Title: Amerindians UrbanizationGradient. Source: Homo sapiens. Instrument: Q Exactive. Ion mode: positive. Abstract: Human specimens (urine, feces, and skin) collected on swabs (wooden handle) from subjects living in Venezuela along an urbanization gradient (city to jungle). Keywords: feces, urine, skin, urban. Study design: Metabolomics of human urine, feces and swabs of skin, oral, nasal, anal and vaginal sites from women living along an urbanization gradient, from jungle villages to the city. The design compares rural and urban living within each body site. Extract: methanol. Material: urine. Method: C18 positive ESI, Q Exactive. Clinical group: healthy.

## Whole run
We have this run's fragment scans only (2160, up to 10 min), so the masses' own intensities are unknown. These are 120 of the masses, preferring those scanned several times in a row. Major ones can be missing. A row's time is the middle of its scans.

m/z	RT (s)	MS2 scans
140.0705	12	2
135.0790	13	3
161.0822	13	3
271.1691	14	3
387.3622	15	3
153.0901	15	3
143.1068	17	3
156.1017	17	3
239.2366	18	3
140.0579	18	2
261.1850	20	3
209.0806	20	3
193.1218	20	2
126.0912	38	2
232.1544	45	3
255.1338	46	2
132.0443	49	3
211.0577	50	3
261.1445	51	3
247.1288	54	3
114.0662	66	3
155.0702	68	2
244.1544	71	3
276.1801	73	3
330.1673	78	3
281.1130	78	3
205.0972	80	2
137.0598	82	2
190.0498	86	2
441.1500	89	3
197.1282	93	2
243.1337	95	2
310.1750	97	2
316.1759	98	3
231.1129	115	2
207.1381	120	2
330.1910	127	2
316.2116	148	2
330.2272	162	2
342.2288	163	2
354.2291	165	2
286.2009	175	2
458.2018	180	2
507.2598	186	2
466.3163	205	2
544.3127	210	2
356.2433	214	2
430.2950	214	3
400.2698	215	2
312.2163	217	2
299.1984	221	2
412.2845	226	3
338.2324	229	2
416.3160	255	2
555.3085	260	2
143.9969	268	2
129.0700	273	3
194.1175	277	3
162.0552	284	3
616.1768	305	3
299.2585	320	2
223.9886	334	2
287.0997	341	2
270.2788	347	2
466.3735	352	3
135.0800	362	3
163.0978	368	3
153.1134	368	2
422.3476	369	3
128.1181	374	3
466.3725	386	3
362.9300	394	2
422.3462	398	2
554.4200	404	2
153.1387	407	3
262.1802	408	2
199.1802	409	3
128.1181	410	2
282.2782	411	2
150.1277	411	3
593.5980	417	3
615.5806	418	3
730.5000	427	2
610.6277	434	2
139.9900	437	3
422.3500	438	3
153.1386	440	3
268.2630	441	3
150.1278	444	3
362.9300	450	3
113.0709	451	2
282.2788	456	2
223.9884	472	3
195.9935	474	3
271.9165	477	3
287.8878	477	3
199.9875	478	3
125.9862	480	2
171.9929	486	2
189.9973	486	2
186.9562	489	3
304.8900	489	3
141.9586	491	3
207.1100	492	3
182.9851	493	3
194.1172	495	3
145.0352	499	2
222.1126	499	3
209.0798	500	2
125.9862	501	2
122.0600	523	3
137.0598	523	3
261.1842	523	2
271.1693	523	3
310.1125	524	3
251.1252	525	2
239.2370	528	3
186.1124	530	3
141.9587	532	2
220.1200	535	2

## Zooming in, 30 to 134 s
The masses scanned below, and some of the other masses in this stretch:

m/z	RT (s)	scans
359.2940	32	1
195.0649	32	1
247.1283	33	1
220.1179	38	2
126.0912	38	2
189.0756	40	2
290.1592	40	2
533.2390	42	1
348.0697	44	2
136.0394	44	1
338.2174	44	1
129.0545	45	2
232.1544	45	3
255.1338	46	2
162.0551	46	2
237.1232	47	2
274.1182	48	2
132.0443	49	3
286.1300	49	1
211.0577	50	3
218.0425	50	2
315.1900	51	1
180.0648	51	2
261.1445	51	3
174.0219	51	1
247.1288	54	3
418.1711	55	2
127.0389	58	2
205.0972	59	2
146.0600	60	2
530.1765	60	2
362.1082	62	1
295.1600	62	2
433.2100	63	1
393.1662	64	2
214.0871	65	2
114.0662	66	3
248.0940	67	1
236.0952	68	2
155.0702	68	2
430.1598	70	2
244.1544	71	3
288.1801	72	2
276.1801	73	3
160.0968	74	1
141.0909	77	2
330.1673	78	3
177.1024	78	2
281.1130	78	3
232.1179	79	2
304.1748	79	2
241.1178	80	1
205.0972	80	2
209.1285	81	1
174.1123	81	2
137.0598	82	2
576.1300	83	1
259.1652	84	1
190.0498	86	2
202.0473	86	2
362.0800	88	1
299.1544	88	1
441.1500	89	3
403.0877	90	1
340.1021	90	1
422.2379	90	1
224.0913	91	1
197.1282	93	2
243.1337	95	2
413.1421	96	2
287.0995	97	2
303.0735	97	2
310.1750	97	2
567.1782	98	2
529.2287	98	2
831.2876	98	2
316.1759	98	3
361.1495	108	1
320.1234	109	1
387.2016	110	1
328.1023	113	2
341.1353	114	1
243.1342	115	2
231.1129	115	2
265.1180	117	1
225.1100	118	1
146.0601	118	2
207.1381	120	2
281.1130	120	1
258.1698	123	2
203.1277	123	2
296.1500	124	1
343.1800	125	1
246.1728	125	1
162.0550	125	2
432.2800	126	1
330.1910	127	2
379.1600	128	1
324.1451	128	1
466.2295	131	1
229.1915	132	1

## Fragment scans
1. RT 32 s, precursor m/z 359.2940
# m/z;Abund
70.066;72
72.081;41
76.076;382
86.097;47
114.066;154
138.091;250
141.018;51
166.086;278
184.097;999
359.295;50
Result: Ion formula C24H39O2+; adduct and structure open. A better scan would help confirm this. Much of the strong signal is not assigned to this ion.

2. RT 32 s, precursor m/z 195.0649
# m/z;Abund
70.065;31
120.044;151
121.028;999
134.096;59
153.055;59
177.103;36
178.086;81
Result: C10H11O4+; most likely C10H10O4 as [M+H]+. No structure assigned.
Assigned peaks: m/z 153.055 C8H9O3+ loss of C2H2O | m/z 121.028 C7H5O2+ loss of C3H6O2

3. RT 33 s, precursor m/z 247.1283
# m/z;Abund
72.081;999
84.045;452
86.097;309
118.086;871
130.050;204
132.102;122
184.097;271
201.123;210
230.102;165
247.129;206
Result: Level 3: related to the [M+H]+ ion of gamma-Glutamylleucine, CC(C)CC(N=C(O)CCC(N)C(=O)O)C(=O)O, with -CH2 (-14.0157 Da). 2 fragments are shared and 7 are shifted. Formula C10H18N2O5, [M+H]+. Likely change: one CH2 fewer (demethylated form or lower homolog). The link is tentative.
Assigned peaks: m/z 247.129 C10H19N2O5+ precursor | m/z 230.102 C10H16NO5+ loss of NH3 | m/z 184.097 C9H14NO3+ loss of CH5NO2 | m/z 132.102 C6H14NO2+ loss of C4H5NO3 | m/z 130.050 C5H8NO3+ loss of C5H11NO2 | m/z 118.086 C5H12NO2+ loss of C5H7NO3 | m/z 86.097 C5H12N+ loss of C5H7NO5 | m/z 84.045 C4H6NO+ loss of C6H13NO4 | m/z 72.081 C4H10N+ loss of C6H9NO5

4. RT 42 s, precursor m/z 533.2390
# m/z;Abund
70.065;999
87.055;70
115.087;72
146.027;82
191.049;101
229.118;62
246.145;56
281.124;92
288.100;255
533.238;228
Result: C21H37N6O8S+; most likely C21H36N6O8S as [M+H]+. No structure assigned. Class: Polypeptides.
Assigned peaks: m/z 533.238 C21H37N6O8S+ precursor | m/z 288.100 C11H18N3O4S+ | m/z 246.145 C10H20N3O4+ | m/z 229.118 C10H17N2O4+ | m/z 146.027 C5H8NO2S+ | m/z 115.087 C5H11N2O+ | m/z 87.055 C3H7N2O+ | m/z 70.065 C4H8N+

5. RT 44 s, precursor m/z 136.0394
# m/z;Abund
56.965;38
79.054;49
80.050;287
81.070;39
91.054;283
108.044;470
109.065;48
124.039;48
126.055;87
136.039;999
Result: Ion formula C7H6NO2+; adduct and structure open.
Assigned peaks: m/z 136.039 C7H6NO2+ precursor | m/z 108.044 C6H6NO+ loss of CO | m/z 80.050 C5H6N+ loss of C2O2

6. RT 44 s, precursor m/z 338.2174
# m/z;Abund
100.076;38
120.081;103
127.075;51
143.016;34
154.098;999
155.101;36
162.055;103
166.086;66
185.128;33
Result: Low-mass fragments fit 154.098 C7H12N3O+, 120.081 C8H10N+.

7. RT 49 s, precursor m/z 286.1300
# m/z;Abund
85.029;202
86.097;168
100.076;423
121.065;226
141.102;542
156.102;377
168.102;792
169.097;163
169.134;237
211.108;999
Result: Best ion formula, uncertain: C13H21N2O3S+. What was isolated is the M+1 isotope of that ion.

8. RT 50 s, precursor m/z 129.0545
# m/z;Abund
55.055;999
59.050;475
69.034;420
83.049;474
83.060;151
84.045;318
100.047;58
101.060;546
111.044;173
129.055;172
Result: C6H9O3+; most likely C6H8O3 as [M+H]+. No structure assigned. Class: Lactones.
Assigned peaks: m/z 129.055 C6H9O3+ precursor | m/z 111.044 C6H7O2+ loss of H2O | m/z 101.060 C5H9O2+ loss of CO | m/z 83.049 C5H7O+ loss of CH2O2 | m/z 69.034 C4H5O+ loss of C2H4O2 | m/z 59.050 C3H7O+ loss of C3H2O2 | m/z 55.055 C4H7+ loss of C2H2O3
Possible structures for C6H8O3 [M+H]+ (probability): Oxepane-2,7-dione, O=C1CCCCC(=O)O1: 0.14 | not listed: 0.86

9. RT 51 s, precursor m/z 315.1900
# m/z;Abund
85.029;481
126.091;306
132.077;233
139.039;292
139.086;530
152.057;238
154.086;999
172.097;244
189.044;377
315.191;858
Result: Low-mass fragments fit 172.097 C8H14NO3+, 154.086 C8H12NO2+, 139.039 C7H7O3+, 126.091 C7H12NO+, 85.029 C4H5O2+.

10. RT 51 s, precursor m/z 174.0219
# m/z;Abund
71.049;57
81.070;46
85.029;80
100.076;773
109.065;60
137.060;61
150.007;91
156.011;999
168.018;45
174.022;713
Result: C6H8NO3S+; most likely C6H7NO3S as [M+H]+. No structure assigned.
Assigned peaks: m/z 174.022 C6H8NO3S+ precursor | m/z 156.011 C6H6NO2S+ loss of H2O | m/z 85.029 C4H5O2+ loss of C2H3NOS | m/z 71.049 C4H7O+ loss of C2HNO2S

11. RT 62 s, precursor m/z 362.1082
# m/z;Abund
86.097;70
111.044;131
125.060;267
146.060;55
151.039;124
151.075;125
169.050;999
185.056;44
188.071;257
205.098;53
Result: Ion formula C14H20NO10+; adduct and structure open.
Assigned peaks: m/z 188.071 C11H10NO2+ | m/z 169.050 C8H9O4+ loss of C6H11NO6 | m/z 151.075 C9H11O2+ | m/z 151.039 C8H7O3+ | m/z 125.060 C7H9O2+ | m/z 111.044 C6H7O2+

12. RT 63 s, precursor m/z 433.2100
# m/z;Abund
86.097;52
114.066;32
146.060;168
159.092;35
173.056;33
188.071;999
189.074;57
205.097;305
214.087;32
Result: C21H29N4O6+; most likely C21H28N4O6 as [M+H]+. No structure assigned.
Assigned peaks: m/z 205.097 C11H13N2O2+ | m/z 188.071 C11H10NO2+ | m/z 146.060 C9H8NO+ | m/z 86.097 C5H12N+

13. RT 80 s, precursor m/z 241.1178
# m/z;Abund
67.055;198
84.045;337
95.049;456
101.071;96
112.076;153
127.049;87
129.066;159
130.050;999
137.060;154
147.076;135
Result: [M+H]+ of C11H16N2O4; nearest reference CC=CC=CC(=O)NC(CCC(N)=O)C(=O)O, or a close isomer.
Assigned peaks: m/z 147.076 C5H11N2O3+ loss of C6H6O | m/z 137.060 C8H9O2+ loss of C3H8N2O2 | m/z 130.050 C5H8NO3+ loss of C6H9NO | m/z 129.066 C5H9N2O2+ loss of C6H8O2 | m/z 112.076 C6H10NO+ loss of C5H7NO3 | m/z 101.071 C4H9N2O+ loss of C7H8O3 | m/z 95.049 C6H7O+ loss of C5H10N2O3 | m/z 84.045 C4H6NO+ loss of C7H11NO3 | m/z 67.055 C5H7+ loss of C6H10N2O4

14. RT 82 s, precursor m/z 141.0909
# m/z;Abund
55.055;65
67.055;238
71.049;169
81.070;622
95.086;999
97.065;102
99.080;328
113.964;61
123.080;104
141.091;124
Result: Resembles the [M+H]+ spectrum of FA 9:2 (m/z 155.1067); the precursor differs by -CH2. 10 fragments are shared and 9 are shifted. So [M+H]+ of C8H12O2. Likely change: one CH2 fewer (demethylated form or lower homolog). The scaffold is a hypothesis.
Assigned peaks: m/z 141.091 C8H13O2+ precursor | m/z 123.080 C8H11O+ loss of H2O | m/z 99.080 C6H11O+ loss of C2H2O | m/z 97.065 C6H9O+ loss of C2H4O | m/z 95.086 C7H11+ loss of CH2O2 | m/z 81.070 C6H9+ loss of C2H4O2 | m/z 71.049 C4H7O+ loss of C4H6O | m/z 67.055 C5H7+ loss of C3H6O2 | m/z 55.055 C4H7+ loss of C4H6O2

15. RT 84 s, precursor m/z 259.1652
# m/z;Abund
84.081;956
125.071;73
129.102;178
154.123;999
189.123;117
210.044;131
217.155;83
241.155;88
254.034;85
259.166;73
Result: C12H23N2O4+; most likely C12H22N2O4 as [M+H]+. No structure assigned. Class: Carboxylic acids and derivatives.
Assigned peaks: m/z 259.166 C12H23N2O4+ precursor | m/z 241.155 C12H21N2O3+ loss of H2O | m/z 217.155 C10H21N2O3+ loss of C2H2O | m/z 189.123 C8H17N2O3+ loss of C4H6O | m/z 154.123 C9H16NO+ loss of C3H7NO3 | m/z 129.102 C6H13N2O+ loss of C6H10O3 | m/z 125.071 C6H9N2O+ loss of C6H14O3 | m/z 84.081 C5H10N+ loss of C7H13NO4
Possible structures for C12H22N2O4 [M+H]+ (probability): CCCC(=O)NCCCCC(NC(C)=O)C(=O)O (in silico): 0.20 | CCCC(=O)NC(CCCCNC(C)=O)C(=O)O (in silico): 0.04 | not listed: 0.76

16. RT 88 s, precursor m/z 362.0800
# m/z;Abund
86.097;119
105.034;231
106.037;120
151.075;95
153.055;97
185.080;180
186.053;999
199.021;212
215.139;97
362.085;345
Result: Tentative formulas, best first: C16H16N3O5S+, score 0.75. Top candidate: [M+H]+ of C16H15N3O5S. Under C16H16N3O5S+: peaks explained: 199.021 C12H7OS+, 153.055 C8H9O3+, 151.075 C9H11O2+, 105.034 C7H5O+.

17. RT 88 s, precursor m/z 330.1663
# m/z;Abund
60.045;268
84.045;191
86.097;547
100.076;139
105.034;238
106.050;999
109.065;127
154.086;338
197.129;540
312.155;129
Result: Ion formula C14H24N3O6+; adduct and structure open.
Assigned peaks: m/z 312.155 C14H22N3O5+ loss of H2O | m/z 197.129 C10H17N2O2+ loss of C4H7NO4 | m/z 154.086 C8H12NO2+ loss of C6H12N2O4 | m/z 109.065 C7H9O+ | m/z 106.050 C3H8NO3+ | m/z 105.034 C7H5O+ | m/z 100.076 C5H10NO+ | m/z 86.097 C5H12N+ | m/z 84.045 C4H6NO+ | m/z 60.045 C2H6NO+

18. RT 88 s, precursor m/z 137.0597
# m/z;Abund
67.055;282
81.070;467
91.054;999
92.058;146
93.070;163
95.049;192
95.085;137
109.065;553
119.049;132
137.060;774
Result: Ion formula C8H9O2+; adduct and structure open.
Assigned peaks: m/z 137.060 C8H9O2+ precursor | m/z 119.049 C8H7O+ loss of H2O | m/z 109.065 C7H9O+ loss of CO | m/z 95.049 C6H7O+ loss of C2H2O | m/z 93.070 C7H9+ loss of CO2 | m/z 91.054 C7H7+ loss of CH2O2 | m/z 81.070 C6H9+ loss of C2O2 | m/z 67.055 C5H7+ loss of C3H2O2

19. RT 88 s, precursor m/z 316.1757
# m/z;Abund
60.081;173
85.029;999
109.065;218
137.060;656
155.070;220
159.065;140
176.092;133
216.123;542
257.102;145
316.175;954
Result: Lipid: CAR 8:2;O2 (C15H25NO6, [M+H]+). Only the carbons, unsaturation and extra oxygens of the chain are known.
Assigned peaks: m/z 316.175 C15H26NO6+ precursor | m/z 257.102 C12H17O6+ loss of C3H9N | m/z 216.123 C10H18NO4+ loss of C5H8O2 | m/z 176.092 C7H14NO4+ loss of C8H12O2 | m/z 159.065 C7H11O4+ loss of C8H15NO2 | m/z 155.070 C8H11O3+ loss of C7H15NO3 | m/z 137.060 C8H9O2+ loss of C7H17NO4 | m/z 109.065 C7H9O+ | m/z 85.029 C4H5O2+ | m/z 60.081 C3H10N+

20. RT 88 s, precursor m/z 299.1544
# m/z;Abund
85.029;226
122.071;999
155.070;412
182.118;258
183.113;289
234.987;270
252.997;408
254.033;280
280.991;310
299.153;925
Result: Low-mass fragments fit 122.071 C6H8N3+, 85.029 C4H5O2+.

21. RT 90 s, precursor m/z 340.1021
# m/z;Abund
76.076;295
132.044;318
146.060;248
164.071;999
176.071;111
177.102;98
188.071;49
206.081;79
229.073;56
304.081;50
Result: C15H18NO8+; most likely C15H17NO8 as [M+H]+. No structure assigned.
Assigned peaks: m/z 304.081 C15H14NO6+ loss of 2 H2O | m/z 206.081 C11H12NO3+ loss of C4H6O5 | m/z 188.071 C11H10NO2+ loss of C4H8O6 | m/z 176.071 C10H10NO2+ loss of C5H8O6 | m/z 164.071 C9H10NO2+ loss of C6H8O6 | m/z 146.060 C9H8NO+ loss of C6H10O7 | m/z 132.044 C8H6NO+ | m/z 76.076 C3H10NO+

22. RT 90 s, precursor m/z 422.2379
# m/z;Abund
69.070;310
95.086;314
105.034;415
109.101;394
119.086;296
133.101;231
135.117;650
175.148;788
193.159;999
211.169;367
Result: C19H36NO9+; most likely C19H32O9 as [M+NH4]+. No structure assigned.
Assigned peaks: m/z 211.169 C13H23O2+ | m/z 193.159 C13H21O+ | m/z 175.148 C13H19+ | m/z 135.117 C10H15+ | m/z 133.101 C10H13+ | m/z 119.086 C9H11+ | m/z 109.101 C8H13+ | m/z 105.034 C7H5O+ | m/z 95.086 C7H11+ | m/z 69.070 C5H9+

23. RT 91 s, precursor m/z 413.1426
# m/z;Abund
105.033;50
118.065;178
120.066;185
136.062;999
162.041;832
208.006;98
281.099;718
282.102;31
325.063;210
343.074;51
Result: Tentative: N6-Threonylcarbamoyladenosine (C15H20N6O8, [M+H]+), CC(O)C(NC(=O)Nc1ncnc2c1ncn2C1OC(CO)C(O)C1O)C(=O)O, or a close isomer. Belongs to Nucleosides, nucleotides, and analogues > Purine nucleosides.
Assigned peaks: m/z 281.099 C10H13N6O4+ loss of C5H8O4 | m/z 162.041 C6H4N5O+ | m/z 136.062 C5H6N5+ | m/z 120.066 C4H10NO3+

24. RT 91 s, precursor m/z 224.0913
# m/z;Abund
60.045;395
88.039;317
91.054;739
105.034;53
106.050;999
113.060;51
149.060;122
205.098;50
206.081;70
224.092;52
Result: C11H14NO4+; most likely C11H13NO4 as [M+H]+. No structure assigned. Class: Carboxylic acids and derivatives.
Assigned peaks: m/z 224.092 C11H14NO4+ precursor | m/z 206.081 C11H12NO3+ loss of H2O | m/z 149.060 C9H9O2+ loss of C2H5NO2 | m/z 113.060 C6H9O2+ loss of C5H5NO2 | m/z 106.050 C3H8NO3+ loss of C8H6O | m/z 105.034 C7H5O+ loss of C4H9NO3 | m/z 91.054 C7H7+ loss of C4H7NO4 | m/z 88.039 C3H6NO2+ loss of C8H8O2 | m/z 60.045 C2H6NO+ loss of C9H8O3
Possible structures for C11H13NO4 [M+H]+ (probability): phenylacetylserine, O=C(Cc1ccccc1)NC(CO)C(=O)O: 0.22 | not listed: 0.78

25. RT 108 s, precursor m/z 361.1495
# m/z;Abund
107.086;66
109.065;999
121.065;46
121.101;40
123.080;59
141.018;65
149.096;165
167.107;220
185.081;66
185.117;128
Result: C16H25O9+; most likely C16H24O9 as [M+H]+. No structure assigned.
Assigned peaks: m/z 185.117 C10H17O3+ loss of C6H8O6 | m/z 185.081 C9H13O4+ loss of C7H12O5 | m/z 167.107 C10H15O2+ loss of C6H10O7 | m/z 149.096 C10H13O+ | m/z 141.018 C6H5O4+ | m/z 123.080 C8H11O+ | m/z 121.101 C9H13+ | m/z 121.065 C8H9O+ | m/z 109.065 C7H9O+ | m/z 107.086 C8H11+

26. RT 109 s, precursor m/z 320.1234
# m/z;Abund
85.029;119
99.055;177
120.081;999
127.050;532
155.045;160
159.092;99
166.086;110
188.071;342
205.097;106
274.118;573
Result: C15H18N3O5+; most likely C15H17N3O5 as [M+H]+. No structure assigned.
Assigned peaks: m/z 274.118 C14H16N3O3+ loss of CH2O2 | m/z 205.097 C11H13N2O2+ loss of C4H5NO3 | m/z 188.071 C11H10NO2+ loss of C4H8N2O3 | m/z 166.086 C9H12NO2+ loss of C6H6N2O3 | m/z 159.092 C10H11N2+ loss of C5H7NO5 | m/z 155.045 C6H7N2O3+ loss of C9H11NO2 | m/z 127.050 C5H7N2O2+ loss of C10H11NO3 | m/z 120.081 C8H10N+ | m/z 99.055 C4H7N2O+ | m/z 85.029 C4H5O2+

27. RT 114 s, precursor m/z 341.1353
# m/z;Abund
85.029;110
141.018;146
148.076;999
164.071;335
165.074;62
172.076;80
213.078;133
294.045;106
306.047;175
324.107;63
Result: C15H21N2O7+; most likely C15H17NO7 as [M+NH4]+. No structure assigned.
Assigned peaks: m/z 324.107 C15H18NO7+ loss of NH3 | m/z 213.078 C13H11NO2+• | m/z 172.076 C11H10NO+ loss of C4H11NO6 | m/z 164.071 C9H10NO2+ loss of C6H11NO5 | m/z 148.076 C9H10NO+ loss of C6H11NO6 | m/z 141.018 C6H5O4+ | m/z 85.029 C4H5O2+

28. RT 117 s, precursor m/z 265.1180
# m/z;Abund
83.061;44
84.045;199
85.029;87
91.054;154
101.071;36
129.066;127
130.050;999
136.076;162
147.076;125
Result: Putatively Phenylacetylglutamine (C13H16N2O4, [M+H]+): NC(=O)CCC(NC(=O)Cc1ccccc1)C(=O)O. (Carboxylic acids and derivatives).
Assigned peaks: m/z 147.076 C5H11N2O3+ loss of C8H6O | m/z 136.076 C8H10NO+ loss of C5H7NO3 | m/z 130.050 C5H8NO3+ loss of C8H9NO | m/z 129.066 C5H9N2O2+ loss of C8H8O2 | m/z 101.071 C4H9N2O+ loss of C9H8O3 | m/z 91.054 C7H7+ benzyl/tropylium | m/z 84.045 C4H6NO+ loss of C9H11NO3 | m/z 83.061 C4H7N2+ loss of C9H10O4

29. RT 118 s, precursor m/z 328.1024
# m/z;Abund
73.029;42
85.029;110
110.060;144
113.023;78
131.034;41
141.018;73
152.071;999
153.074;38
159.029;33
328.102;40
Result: Level 2: Acetaminophen glucuronide | C14H17NO8 | [M+H]+ | c1cc(N=C(C)O)ccc1OC1OC(C(=O)O)C(O)C(O)C1O No standard was run, so an isomer is possible. Class: Organic oxygen compounds > Organooxygen compounds.
Assigned peaks: m/z 328.102 C14H18NO8+ precursor | m/z 159.029 C6H7O5+ loss of C8H11NO3 | m/z 152.071 C8H10NO2+ loss of C6H8O6 | m/z 141.018 C6H5O4+ loss of C8H13NO4 | m/z 131.034 C5H7O4+ loss of C9H11NO4 | m/z 113.023 C5H5O3+ | m/z 110.060 C6H8NO+ | m/z 85.029 C4H5O2+ | m/z 73.029 C3H5O2+

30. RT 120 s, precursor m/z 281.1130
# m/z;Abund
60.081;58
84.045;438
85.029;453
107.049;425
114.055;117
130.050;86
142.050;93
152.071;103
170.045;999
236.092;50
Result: C13H17N2O5+; most likely C13H16N2O5 as [M+H]+. No structure assigned. Class: Carboxylic acids and derivatives.
Assigned peaks: m/z 236.092 C12H14NO4+ loss of CH3NO | m/z 170.045 C7H8NO4+ loss of C6H9NO | m/z 152.071 C8H10NO2+ loss of C5H7NO3 | m/z 142.050 C6H8NO3+ loss of C7H9NO2 | m/z 130.050 C5H8NO3+ loss of C8H9NO2 | m/z 114.055 C5H8NO2+ loss of C8H9NO3 | m/z 107.049 C7H7O+ loss of C6H10N2O4 | m/z 85.029 C4H5O2+ loss of C9H12N2O3 | m/z 84.045 C4H6NO+ loss of C9H11NO4 | m/z 60.081 C3H10N+
Possible structures for C13H16N2O5 [M+H]+ (probability): 5-amino-5-oxo-2-[(2-phenoxyacetyl)amino]pentanoic acid, NC(=O)CCC(NC(=O)COc1ccccc1)C(=O)O (in silico): 0.22 | not listed: 0.78

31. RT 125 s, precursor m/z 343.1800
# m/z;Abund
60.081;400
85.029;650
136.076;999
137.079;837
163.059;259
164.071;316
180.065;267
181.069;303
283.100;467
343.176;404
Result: Low-mass fragments fit 136.076 C8H10NO+, 85.029 C4H5O2+, 60.081 C3H10N+. Commonly read as 136.076 (tyrosine immonium), 85.029 (the acylcarnitine marker), though other structures fit. Tentative formulas, best first: C15H27N4O3S+, score 0.09.

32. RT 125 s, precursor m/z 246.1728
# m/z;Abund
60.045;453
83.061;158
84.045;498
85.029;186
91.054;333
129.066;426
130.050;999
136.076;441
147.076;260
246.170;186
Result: Ion formula C12H24NO4+; adduct and structure open.
Assigned peaks: m/z 246.170 C12H24NO4+ precursor | m/z 130.050 C5H8NO3+ loss of C7H16O | m/z 91.054 C7H7+ | m/z 85.029 C4H5O2+ loss of C8H19NO2 | m/z 84.045 C4H6NO+ loss of C8H18O3 | m/z 60.045 C2H6NO+ loss of C10H18O3

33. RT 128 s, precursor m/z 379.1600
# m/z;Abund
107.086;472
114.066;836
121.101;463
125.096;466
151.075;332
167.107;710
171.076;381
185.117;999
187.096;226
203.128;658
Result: C16H27O10+; most likely C16H26O10 as [M+H]+. No structure assigned.
Assigned peaks: m/z 203.128 C10H19O4+ loss of C6H8O6 | m/z 187.096 C9H15O4+ loss of C7H12O6 | m/z 185.117 C10H17O3+ loss of C6H10O7 | m/z 167.107 C10H15O2+ | m/z 151.075 C9H11O2+ | m/z 125.096 C8H13O+ | m/z 121.101 C9H13+ | m/z 107.086 C8H11+

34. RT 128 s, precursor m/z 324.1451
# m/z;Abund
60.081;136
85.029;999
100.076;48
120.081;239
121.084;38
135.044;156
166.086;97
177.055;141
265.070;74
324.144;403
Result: Ion formula C16H22NO6+; adduct and structure open.
Assigned peaks: m/z 324.144 C16H22NO6+ precursor | m/z 265.070 C13H13O6+ loss of C3H9N | m/z 177.055 C10H9O3+ loss of C6H13NO3 | m/z 166.086 C9H12NO2+ loss of C7H10O4 | m/z 135.044 C8H7O2+ loss of C8H15NO4 | m/z 120.081 C8H10N+ | m/z 100.076 C5H10NO+ | m/z 85.029 C4H5O2+ | m/z 60.081 C3H10N+

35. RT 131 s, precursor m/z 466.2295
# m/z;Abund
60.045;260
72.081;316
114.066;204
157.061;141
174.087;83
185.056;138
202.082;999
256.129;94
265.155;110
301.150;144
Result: C21H32N5O7+; most likely C21H31N5O7 as [M+H]+. No structure assigned. Class: Polypeptides.
Assigned peaks: m/z 301.150 C12H21N4O5+ loss of C9H11NO2 | m/z 265.155 C14H21N2O3+ | m/z 256.129 C11H18N3O4+ | m/z 202.082 C7H12N3O4+ | m/z 185.056 C7H9N2O4+ | m/z 174.087 C6H12N3O3+ | m/z 157.061 C6H9N2O3+ | m/z 114.066 C4H8N3O+ | m/z 72.081 C4H10N+ | m/z 60.045 C2H6NO+
Possible structures for C21H31N5O7 [M+H]+ (probability): CC(C)C(NC(=O)C(CC(N)=O)NC(=O)C(N)CO)C(=O)NC(Cc1ccccc1)C(=O)O (in silico): 0.22 | not listed: 0.78

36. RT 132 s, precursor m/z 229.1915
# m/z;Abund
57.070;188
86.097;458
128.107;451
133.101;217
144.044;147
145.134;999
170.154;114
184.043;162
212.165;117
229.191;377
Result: C12H25N2O2+; most likely C12H24N2O2 as [M+H]+. No structure assigned. Class: Carboximidic acids and derivatives.
Assigned peaks: m/z 229.191 C12H25N2O2+ precursor | m/z 212.165 C12H22NO2+ loss of NH3 | m/z 170.154 C10H20NO+ loss of C2H5NO | m/z 145.134 C7H17N2O+ loss of C5H8O | m/z 133.101 C10H13+ | m/z 128.107 C7H14NO+ loss of C5H11NO | m/z 86.097 C5H12N+ loss of C7H13NO2 | m/z 57.070 C4H9+ loss of C8H16N2O2
Possible structures for C12H24N2O2 [M+H]+ (probability): CCCCC(=O)NCCCCCNC(C)=O (in silico): 0.09 | CC(=O)NCCCCCNC(=O)CC(C)C (in silico): 0.06 | not listed: 0.85

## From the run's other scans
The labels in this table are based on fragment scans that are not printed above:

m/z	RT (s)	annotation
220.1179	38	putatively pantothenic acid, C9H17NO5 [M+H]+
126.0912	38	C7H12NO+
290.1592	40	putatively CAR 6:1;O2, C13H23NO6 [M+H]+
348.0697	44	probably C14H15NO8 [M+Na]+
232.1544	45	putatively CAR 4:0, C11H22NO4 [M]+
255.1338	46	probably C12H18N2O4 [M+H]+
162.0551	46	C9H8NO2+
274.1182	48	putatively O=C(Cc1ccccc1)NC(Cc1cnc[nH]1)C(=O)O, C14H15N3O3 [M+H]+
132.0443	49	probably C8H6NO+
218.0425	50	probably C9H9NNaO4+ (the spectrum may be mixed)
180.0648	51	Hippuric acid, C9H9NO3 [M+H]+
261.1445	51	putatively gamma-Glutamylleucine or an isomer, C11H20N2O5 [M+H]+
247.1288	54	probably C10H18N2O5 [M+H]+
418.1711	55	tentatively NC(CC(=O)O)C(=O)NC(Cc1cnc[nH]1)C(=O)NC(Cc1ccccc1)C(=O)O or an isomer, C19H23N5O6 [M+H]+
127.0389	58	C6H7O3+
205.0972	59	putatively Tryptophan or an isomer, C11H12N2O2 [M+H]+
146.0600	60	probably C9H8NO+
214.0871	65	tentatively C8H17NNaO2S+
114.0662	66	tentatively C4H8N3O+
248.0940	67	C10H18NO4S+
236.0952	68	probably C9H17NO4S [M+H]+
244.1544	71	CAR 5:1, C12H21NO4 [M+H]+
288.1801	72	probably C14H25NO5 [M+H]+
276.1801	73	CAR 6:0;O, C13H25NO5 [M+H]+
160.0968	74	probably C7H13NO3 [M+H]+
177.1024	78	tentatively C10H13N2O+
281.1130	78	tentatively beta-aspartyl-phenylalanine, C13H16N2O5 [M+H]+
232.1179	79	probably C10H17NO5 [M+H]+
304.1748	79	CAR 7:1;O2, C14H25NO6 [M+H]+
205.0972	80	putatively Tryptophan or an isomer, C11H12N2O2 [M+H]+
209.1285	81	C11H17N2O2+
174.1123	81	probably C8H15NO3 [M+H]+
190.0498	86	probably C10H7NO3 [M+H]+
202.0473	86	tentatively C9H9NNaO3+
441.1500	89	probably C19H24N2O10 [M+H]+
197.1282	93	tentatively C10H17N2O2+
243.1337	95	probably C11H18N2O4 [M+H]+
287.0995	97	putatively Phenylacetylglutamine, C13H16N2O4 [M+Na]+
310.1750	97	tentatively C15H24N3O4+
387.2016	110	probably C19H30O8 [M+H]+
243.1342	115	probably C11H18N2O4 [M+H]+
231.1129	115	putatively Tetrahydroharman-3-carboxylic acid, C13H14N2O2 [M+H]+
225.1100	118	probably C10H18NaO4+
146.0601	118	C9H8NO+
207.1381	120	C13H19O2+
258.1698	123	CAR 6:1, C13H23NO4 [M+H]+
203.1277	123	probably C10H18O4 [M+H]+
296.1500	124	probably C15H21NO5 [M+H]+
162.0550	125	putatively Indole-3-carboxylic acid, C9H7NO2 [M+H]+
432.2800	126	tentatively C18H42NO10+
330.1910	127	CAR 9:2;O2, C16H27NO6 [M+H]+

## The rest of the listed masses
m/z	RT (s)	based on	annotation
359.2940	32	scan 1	probably C24H39O2+ (the spectrum may be mixed)
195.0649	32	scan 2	probably C10H10O4 [M+H]+
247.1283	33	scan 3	probably C10H18N2O5 [M+H]+
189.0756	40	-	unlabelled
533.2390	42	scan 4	probably C21H36N6O8S [M+H]+
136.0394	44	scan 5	C7H6NO2+
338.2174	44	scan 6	unlabelled
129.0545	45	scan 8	probably C6H8O3 [M+H]+
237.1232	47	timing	probably [M+H-H2O]+ of the molecule that gives 255.1338 (C12H18N2O4)
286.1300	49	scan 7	perhaps an isotope peak of C13H21N2O3S+
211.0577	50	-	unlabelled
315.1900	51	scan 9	unlabelled
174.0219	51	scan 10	probably C6H7NO3S [M+H]+
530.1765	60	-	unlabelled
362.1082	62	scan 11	C14H20NO10+
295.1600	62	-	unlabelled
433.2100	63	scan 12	probably C21H28N4O6 [M+H]+
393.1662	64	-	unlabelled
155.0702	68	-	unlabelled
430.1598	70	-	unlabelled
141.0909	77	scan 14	probably C8H12O2 [M+H]+
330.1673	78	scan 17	C14H24N3O6+
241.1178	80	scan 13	tentatively CC=CC=CC(=O)NC(CCC(N)=O)C(=O)O or an isomer, C11H16N2O4 [M+H]+
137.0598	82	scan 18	C8H9O2+
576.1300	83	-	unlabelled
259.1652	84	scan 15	probably C12H22N2O4 [M+H]+
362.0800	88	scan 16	unlabelled
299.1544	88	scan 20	unlabelled
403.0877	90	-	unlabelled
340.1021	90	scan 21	probably C15H17NO8 [M+H]+
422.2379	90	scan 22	probably C19H32O9 [M+NH4]+
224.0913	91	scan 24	probably C11H13NO4 [M+H]+
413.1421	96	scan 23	tentatively N6-Threonylcarbamoyladenosine or an isomer, C15H20N6O8 [M+H]+
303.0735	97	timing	probably [M+K]+ of the molecule that gives 287.0995 (putatively Phenylacetylglutamine)
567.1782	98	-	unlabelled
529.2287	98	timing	probably [2M+H]+ of the molecule that gives 287.0995 (putatively Phenylacetylglutamine)
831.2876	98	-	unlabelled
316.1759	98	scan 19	CAR 8:2;O2, C15H25NO6 [M+H]+
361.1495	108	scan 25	probably C16H24O9 [M+H]+
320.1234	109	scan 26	probably C15H17N3O5 [M+H]+
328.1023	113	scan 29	putatively Acetaminophen glucuronide or an isomer, C14H17NO8 [M+H]+
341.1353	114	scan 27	probably C15H17NO7 [M+NH4]+
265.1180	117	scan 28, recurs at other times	putatively Phenylacetylglutamine, C13H16N2O4 [M+H]+ (perhaps background, or a peak's tail)
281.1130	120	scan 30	probably C13H16N2O5 [M+H]+
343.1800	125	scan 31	unlabelled
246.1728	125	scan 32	C12H24NO4+
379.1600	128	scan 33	probably C16H26O10 [M+H]+
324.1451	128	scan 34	C16H22NO6+
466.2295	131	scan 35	probably C21H31N5O7 [M+H]+
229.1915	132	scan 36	probably C12H24N2O2 [M+H]+

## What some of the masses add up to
- At 46 s, 2 masses probably come from one molecule, C12H18N2O4: 255.1338 [M+H]+ and 237.1232 [M+H-H2O]+.
- At 97 s, 3 masses probably come from one molecule, putatively Phenylacetylglutamine (C13H16N2O4): 287.0995 [M+Na]+, 303.0735 [M+K]+ and 529.2287 [2M+H]+.